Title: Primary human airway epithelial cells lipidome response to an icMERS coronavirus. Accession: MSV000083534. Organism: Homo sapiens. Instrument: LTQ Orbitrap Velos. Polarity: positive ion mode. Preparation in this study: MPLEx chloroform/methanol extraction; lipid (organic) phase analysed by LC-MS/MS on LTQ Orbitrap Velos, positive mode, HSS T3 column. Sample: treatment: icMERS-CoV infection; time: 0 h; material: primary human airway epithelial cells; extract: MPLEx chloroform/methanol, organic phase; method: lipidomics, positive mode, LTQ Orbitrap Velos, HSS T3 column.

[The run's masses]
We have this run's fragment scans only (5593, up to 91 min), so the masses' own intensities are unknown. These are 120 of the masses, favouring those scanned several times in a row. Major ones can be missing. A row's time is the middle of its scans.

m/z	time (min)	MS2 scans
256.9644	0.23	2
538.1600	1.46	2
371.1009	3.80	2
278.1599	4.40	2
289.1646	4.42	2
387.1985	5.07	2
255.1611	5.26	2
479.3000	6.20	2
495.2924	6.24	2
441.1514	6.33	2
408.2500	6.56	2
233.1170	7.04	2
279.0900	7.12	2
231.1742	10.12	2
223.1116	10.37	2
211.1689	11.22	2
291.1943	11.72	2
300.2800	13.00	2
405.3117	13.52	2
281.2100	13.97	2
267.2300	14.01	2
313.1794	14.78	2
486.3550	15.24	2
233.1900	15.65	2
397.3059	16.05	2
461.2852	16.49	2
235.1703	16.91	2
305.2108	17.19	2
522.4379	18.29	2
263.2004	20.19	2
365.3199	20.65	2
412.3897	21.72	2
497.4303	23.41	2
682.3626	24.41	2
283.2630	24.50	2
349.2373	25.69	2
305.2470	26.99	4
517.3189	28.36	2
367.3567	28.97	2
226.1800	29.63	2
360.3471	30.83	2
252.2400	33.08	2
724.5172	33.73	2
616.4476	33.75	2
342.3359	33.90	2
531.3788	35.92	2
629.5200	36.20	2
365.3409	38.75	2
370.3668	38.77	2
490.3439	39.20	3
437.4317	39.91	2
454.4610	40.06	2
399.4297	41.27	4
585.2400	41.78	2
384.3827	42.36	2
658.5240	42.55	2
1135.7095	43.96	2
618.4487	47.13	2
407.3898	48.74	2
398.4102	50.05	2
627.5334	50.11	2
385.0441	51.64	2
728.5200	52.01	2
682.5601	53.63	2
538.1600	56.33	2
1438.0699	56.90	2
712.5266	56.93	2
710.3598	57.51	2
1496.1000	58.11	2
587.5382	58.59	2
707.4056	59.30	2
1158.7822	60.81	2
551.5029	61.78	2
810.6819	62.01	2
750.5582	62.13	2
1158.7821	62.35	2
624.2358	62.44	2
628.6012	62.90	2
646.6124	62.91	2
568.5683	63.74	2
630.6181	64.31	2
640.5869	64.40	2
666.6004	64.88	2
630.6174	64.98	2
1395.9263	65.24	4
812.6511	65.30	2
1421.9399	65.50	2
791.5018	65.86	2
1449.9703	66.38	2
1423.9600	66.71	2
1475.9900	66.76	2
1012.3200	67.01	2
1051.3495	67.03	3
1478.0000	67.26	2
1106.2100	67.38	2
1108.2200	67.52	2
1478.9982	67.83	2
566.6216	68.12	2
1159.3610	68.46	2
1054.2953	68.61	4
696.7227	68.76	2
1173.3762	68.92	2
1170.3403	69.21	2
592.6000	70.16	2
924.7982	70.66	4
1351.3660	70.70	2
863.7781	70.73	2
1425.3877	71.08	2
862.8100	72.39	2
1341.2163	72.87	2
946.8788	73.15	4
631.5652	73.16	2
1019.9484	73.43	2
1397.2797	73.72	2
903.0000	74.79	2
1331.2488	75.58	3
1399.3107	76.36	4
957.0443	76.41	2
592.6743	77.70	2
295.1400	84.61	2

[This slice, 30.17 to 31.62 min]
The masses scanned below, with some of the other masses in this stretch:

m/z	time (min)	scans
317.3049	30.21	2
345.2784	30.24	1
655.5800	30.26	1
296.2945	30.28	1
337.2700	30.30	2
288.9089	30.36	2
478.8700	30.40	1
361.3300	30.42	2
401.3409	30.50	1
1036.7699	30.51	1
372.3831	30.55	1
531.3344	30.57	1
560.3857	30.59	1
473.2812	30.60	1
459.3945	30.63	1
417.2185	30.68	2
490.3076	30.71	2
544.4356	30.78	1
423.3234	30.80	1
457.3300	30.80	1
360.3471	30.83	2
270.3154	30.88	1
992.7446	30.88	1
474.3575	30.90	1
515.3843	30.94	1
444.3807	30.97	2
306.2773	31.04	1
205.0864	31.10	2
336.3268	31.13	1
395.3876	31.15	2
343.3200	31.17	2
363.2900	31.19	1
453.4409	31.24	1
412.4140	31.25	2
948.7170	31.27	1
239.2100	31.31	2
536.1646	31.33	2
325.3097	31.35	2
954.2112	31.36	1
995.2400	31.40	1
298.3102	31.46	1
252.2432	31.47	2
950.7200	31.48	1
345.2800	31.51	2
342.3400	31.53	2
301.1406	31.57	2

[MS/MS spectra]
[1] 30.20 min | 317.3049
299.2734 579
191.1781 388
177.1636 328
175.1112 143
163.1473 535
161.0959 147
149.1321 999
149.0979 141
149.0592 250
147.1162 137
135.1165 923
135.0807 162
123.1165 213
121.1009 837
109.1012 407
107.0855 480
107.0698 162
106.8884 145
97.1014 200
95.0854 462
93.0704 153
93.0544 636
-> A weak lead: MG O-16:0, C19H40O3, [M+H]+.
Peaks:
- 163.1473 = C12H19+
- 149.1321 = C11H17+
- 135.1165 = C10H15+
- 123.1165 = C9H15+
- 121.1009 = C9H13+
- 109.1012 = C8H13+
- 107.0855 = C8H11+
- 107.0698 = C4H11O3+
- 97.1014 = C7H13+
- 95.0854 = C7H11+
- 93.0704 = C7H9+
- 93.0544 = C3H9O3+

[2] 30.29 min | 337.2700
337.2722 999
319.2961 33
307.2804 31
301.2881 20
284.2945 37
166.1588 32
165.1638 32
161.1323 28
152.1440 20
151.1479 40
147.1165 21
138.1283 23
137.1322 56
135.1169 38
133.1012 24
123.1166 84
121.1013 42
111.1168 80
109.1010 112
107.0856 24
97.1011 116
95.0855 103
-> Small ions: 137.1322 C10H17+, 135.1169 C10H15+, 133.1012 C10H13+, 123.1166 C9H15+, 121.1013 C9H13+, 111.1168 C8H15+, 109.1010 C8H13+, 107.0856 C8H11+, 97.1011 C7H13+, 95.0855 C7H11+.

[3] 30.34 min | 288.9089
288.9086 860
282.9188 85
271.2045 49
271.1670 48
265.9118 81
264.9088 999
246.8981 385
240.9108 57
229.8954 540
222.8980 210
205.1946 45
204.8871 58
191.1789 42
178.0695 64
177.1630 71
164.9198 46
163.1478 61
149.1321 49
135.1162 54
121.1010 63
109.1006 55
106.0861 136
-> Likely inorganic or metal-containing ion.

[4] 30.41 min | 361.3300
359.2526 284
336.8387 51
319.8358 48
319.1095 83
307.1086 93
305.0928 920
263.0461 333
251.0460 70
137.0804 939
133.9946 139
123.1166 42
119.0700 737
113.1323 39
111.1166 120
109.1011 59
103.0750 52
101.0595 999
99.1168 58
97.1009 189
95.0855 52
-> Small ions: 119.0700 C5H11O3+, 111.1166 C8H15+, 109.1011 C8H13+, 101.0595 C5H9O2+, 99.1168 C7H15+, 97.1009 C7H13+, 95.0855 C7H11+.

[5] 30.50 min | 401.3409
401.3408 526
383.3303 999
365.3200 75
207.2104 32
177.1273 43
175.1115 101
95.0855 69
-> Composition C27H45O2+; not identified further. Class: Steroids and steroid derivatives.
Peaks:
- 401.3408 = C27H45O2+ (precursor)
- 383.3303 = C27H43O+ loss of H2O
- 365.3200 = C27H41+ loss of 2 H2O
- 177.1273 = C12H17O+
- 175.1115 = C12H15O+
- 95.0855 = C7H11+

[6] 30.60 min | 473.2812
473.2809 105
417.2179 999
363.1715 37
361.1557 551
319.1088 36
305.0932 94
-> C28H42O4P+; most likely C28H41O4P as [M+H]+. No structure assigned. Class: Organic phosphoric acids and derivatives.
Chance of each structure for C28H41O4P [M+H]+:
- CC(C)(C)c1cc2c(c(C(C)(C)C)c1)OP(=O)(O)Oc1c-2cc(C(C)(C)C)cc1C(C)(C)C, p=0.49
- CCCc1cc2c(c(C(C)(C)C)c1)OP(=O)(O)Oc1c(cc(CCC)cc1C(C)(C)C)CC2, p=0.03
- other, p=0.48
Peaks:
- 473.2809 = C28H42O4P+ (precursor)
- 417.2179 = C24H34O4P+ loss of C4H8
- 361.1557 = C20H26O4P+
- 305.0932 = C16H18O4P+

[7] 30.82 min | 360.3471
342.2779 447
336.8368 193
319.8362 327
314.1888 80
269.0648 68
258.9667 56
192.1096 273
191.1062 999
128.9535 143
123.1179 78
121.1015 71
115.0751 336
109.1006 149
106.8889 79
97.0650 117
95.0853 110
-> Small ions: 121.1015 C9H13+, 115.0751 C6H11O2+, 109.1006 C8H13+, 97.0650 C6H9O+, 95.0853 C7H11+.

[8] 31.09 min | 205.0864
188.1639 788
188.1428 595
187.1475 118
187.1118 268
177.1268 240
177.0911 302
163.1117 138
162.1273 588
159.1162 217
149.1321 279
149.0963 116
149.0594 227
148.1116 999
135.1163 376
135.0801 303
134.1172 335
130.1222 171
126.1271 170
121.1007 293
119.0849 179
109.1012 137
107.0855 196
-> Ion formula probably C12H13O3+. This spectrum alone may not be enough to confirm it.

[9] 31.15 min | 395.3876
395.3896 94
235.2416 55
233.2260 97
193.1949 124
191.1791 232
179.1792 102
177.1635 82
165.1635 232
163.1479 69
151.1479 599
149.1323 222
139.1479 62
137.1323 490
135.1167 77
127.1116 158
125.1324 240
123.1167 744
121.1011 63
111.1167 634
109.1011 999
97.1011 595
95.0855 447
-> C26H51O2+; most likely C26H50O2 as [M+H]+. No structure assigned.
Peaks:
- 395.3896 = C26H51O2+ (precursor)
- 235.2416 = C17H31+
- 193.1949 = C14H25+
- 191.1791 = C14H23+
- 179.1792 = C13H23+
- 177.1635 = C13H21+
- 165.1635 = C12H21+
- 163.1479 = C12H19+
- 151.1479 = C11H19+
- 149.1323 = C11H17+
- 139.1479 = C10H19+
- 137.1323 = C10H17+
- 135.1167 = C10H15+
- 127.1116 = C8H15O+
- 125.1324 = C9H17+
- 123.1167 = C9H15+
- 121.1011 = C9H13+
- 111.1167 = C8H15+
- 109.1011 = C8H13+
- 97.1011 = C7H13+
- 95.0855 = C7H11+

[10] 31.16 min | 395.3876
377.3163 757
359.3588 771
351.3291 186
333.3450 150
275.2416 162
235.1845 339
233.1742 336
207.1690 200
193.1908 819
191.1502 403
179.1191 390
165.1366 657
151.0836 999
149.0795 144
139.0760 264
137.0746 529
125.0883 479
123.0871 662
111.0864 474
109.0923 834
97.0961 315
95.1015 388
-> Composition C26H51O2+; not identified further. This scan alone may not settle the call. Some main peaks are unassigned, so the spectrum may be mixed.

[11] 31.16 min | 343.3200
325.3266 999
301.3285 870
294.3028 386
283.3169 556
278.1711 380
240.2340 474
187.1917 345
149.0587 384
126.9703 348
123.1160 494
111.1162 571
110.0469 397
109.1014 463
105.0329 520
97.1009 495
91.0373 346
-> C21H43O3+; most likely C21H42O3 as [M+H]+. No structure assigned.

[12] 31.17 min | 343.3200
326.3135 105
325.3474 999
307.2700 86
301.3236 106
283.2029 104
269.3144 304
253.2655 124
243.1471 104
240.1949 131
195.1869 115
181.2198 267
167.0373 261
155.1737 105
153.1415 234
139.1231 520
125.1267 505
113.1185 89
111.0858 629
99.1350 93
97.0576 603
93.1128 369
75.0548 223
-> Ion formula probably C21H43O3+. This scan alone may not settle the call. Some main peaks are unassigned, so the spectrum may be mixed.

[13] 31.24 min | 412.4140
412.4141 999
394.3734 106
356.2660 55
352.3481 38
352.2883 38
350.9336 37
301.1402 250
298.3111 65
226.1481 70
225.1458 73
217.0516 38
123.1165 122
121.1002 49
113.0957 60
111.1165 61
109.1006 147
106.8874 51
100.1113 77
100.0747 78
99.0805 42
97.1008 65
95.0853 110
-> Small ions: 123.1165 C9H15+, 111.1165 C8H15+, 109.1006 C8H13+, 100.1113 C6H14N+, 99.0805 C6H11O+, 97.1008 C7H13+, 95.0853 C7H11+.

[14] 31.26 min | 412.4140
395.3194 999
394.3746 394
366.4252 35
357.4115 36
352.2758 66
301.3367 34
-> Ion formula probably C26H54NO2+. Some main peaks are unassigned, so the spectrum may be mixed.

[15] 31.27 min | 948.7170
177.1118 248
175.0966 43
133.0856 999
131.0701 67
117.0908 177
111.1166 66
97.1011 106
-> Tentatively CCCCCCCCCCCCCCCCCCOCCOCCOCCOCCOCCOCCOCCOCCOCCOCCOCCOCCOCCOCCOCCO or a related isomer (C48H98O16, [M+NH4]+). Class: Organooxygen compounds.
Peaks:
- 177.1118 = C8H17O4+
- 175.0966 = C8H15O4+
- 133.0856 = C6H13O3+
- 131.0701 = C6H11O3+
- 117.0908 = C6H13O2+
- 111.1166 = C8H15+
- 97.1011 = C7H13+

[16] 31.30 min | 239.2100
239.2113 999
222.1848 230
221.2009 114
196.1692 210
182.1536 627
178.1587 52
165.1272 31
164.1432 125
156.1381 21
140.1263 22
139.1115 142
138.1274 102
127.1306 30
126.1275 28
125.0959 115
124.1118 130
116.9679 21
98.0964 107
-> C14H27N2O+; most likely C14H26N2O as [M+H]+. No structure assigned.
Peaks:
- 239.2113 = C14H27N2O+ (precursor)
- 222.1848 = C14H24NO+ loss of NH3
- 221.2009 = C14H25N2+ loss of H2O
- 196.1692 = C12H22NO+ loss of C2H5N
- 182.1536 = C11H20NO+ loss of C3H7N
- 178.1587 = C12H20N+ loss of C2H7NO
- 165.1272 = C11H17O+ loss of C3H10N2
- 164.1432 = C11H18N+ loss of C3H9NO
- 139.1115 = C9H15O+
- 138.1274 = C9H16N+
- 126.1275 = C8H16N+
- 125.0959 = C8H13O+
- 124.1118 = C8H14N+
- 98.0964 = C6H12N+

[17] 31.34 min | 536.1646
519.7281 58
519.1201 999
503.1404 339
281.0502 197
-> Likely siloxane background ion. This scan alone may not settle the call.

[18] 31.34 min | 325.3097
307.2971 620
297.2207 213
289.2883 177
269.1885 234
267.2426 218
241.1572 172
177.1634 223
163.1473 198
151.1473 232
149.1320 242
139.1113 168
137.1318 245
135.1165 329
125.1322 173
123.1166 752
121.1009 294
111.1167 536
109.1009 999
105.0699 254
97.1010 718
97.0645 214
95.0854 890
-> C21H41O2+; most likely C21H40O2 as [M+H]+. No structure assigned.
Peaks:
- 289.2883 = C21H37+ loss of 2 H2O
- 177.1634 = C13H21+
- 163.1473 = C12H19+
- 151.1473 = C11H19+
- 149.1320 = C11H17+
- 139.1113 = C9H15O+
- 137.1318 = C10H17+
- 135.1165 = C10H15+
- 125.1322 = C9H17+
- 123.1166 = C9H15+
- 121.1009 = C9H13+
- 111.1167 = C8H15+
- 109.1009 = C8H13+
- 105.0699 = C8H9+
- 97.1010 = C7H13+
- 97.0645 = C6H9O+
- 95.0854 = C7H11+

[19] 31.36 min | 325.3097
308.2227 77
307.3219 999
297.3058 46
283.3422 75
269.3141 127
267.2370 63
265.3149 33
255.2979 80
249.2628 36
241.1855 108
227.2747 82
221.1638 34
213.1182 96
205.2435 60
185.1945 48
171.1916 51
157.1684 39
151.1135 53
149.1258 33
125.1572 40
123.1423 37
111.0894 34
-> Composition C21H41O2+; not identified further. This scan alone may not settle the call. Some main peaks are unassigned, so the spectrum may be mixed.

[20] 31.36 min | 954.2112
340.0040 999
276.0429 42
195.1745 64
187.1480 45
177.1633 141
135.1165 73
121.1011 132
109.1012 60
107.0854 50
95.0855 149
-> Small ions: 135.1165 C10H15+, 121.1011 C9H13+, 109.1012 C8H13+, 107.0854 C8H11+, 95.0855 C7H11+.

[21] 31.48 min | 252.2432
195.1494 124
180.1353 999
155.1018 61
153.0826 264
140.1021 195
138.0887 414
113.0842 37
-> Composition C15H30N3+; not identified further. This scan alone may not settle the call. Some main peaks are unassigned, so the spectrum may be mixed.

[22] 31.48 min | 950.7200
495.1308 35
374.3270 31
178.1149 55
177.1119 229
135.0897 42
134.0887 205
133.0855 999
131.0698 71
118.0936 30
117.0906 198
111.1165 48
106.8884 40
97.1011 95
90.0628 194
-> Ion formula probably C48H102NO16+. What was isolated is the M+2 isotope of that ion.

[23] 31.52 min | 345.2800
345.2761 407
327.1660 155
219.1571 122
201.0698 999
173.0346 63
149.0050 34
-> Composition C23H37O2+; not identified further. This scan alone may not settle the call. Some main peaks are unassigned, so the spectrum may be mixed.

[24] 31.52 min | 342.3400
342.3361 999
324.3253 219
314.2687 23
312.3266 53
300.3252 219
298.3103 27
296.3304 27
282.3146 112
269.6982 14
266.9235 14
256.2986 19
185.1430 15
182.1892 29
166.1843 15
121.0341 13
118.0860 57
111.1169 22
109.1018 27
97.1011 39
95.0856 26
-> Small ions: 118.0860 C5H12NO2+, 111.1169 C8H15+, 109.1018 C8H13+, 97.1011 C7H13+, 95.0856 C7H11+.

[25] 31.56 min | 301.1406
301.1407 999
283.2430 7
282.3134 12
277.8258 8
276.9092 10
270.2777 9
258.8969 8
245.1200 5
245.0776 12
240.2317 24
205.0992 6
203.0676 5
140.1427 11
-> Ion formula probably C16H22NaO4+.

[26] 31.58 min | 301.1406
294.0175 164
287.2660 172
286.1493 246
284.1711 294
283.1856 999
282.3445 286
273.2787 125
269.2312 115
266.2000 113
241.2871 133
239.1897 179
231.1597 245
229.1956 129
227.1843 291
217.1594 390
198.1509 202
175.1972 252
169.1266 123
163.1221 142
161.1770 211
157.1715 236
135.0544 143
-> Ion formula probably C16H22NaO4+.

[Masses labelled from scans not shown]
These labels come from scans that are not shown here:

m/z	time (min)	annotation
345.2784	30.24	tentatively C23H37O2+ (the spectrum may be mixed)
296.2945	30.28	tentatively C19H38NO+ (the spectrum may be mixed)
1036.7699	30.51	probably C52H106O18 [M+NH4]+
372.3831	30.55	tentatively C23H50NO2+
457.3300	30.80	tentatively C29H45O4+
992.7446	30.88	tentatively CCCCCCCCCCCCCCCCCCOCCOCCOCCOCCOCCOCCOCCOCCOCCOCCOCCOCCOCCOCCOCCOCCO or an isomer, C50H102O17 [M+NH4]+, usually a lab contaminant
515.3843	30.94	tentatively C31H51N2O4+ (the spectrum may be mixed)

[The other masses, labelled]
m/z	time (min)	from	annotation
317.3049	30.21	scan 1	tentatively MG O-16:0, C19H40O3 [M+H]+
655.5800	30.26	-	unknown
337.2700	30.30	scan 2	unknown
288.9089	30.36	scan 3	probably an inorganic or metal-containing ion
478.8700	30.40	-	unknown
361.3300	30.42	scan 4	unknown
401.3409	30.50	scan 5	C27H45O2+
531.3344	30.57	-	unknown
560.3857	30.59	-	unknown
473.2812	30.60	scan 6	probably C28H41O4P [M+H]+
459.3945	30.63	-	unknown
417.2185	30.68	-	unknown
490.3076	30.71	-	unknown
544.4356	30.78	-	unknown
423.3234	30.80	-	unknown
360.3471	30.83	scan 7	unknown
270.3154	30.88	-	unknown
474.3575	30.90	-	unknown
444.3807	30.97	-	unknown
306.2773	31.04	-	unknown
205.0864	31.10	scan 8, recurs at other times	tentatively C12H13O3+ (perhaps background, or a peak's tail)
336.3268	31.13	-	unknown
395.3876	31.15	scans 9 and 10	probably C26H50O2 [M+H]+
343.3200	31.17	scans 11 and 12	probably C21H42O3 [M+H]+
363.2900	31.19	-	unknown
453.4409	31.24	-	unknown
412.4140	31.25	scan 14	tentatively C26H54NO2+ (the spectrum may be mixed)
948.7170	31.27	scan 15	tentatively CCCCCCCCCCCCCCCCCCOCCOCCOCCOCCOCCOCCOCCOCCOCCOCCOCCOCCOCCOCCOCCO or an isomer, C48H98O16 [M+NH4]+, usually a lab contaminant
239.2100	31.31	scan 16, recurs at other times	probably C14H26N2O [M+H]+ (perhaps background, or a peak's tail)
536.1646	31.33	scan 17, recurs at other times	probably a siloxane background ion (perhaps background, or a peak's tail)
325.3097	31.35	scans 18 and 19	probably C21H40O2 [M+H]+
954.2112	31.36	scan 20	unknown
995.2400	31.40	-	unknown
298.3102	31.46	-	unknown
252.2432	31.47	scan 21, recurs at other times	probably C15H30N3+ (the spectrum may be mixed) (perhaps background, or a peak's tail)
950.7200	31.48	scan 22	perhaps an isotope peak of C48H102NO16+
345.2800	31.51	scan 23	probably C23H37O2+ (the spectrum may be mixed)
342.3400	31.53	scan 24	unknown
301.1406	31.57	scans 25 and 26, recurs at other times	tentatively C16H22NaO4+ (perhaps background, or a peak's tail)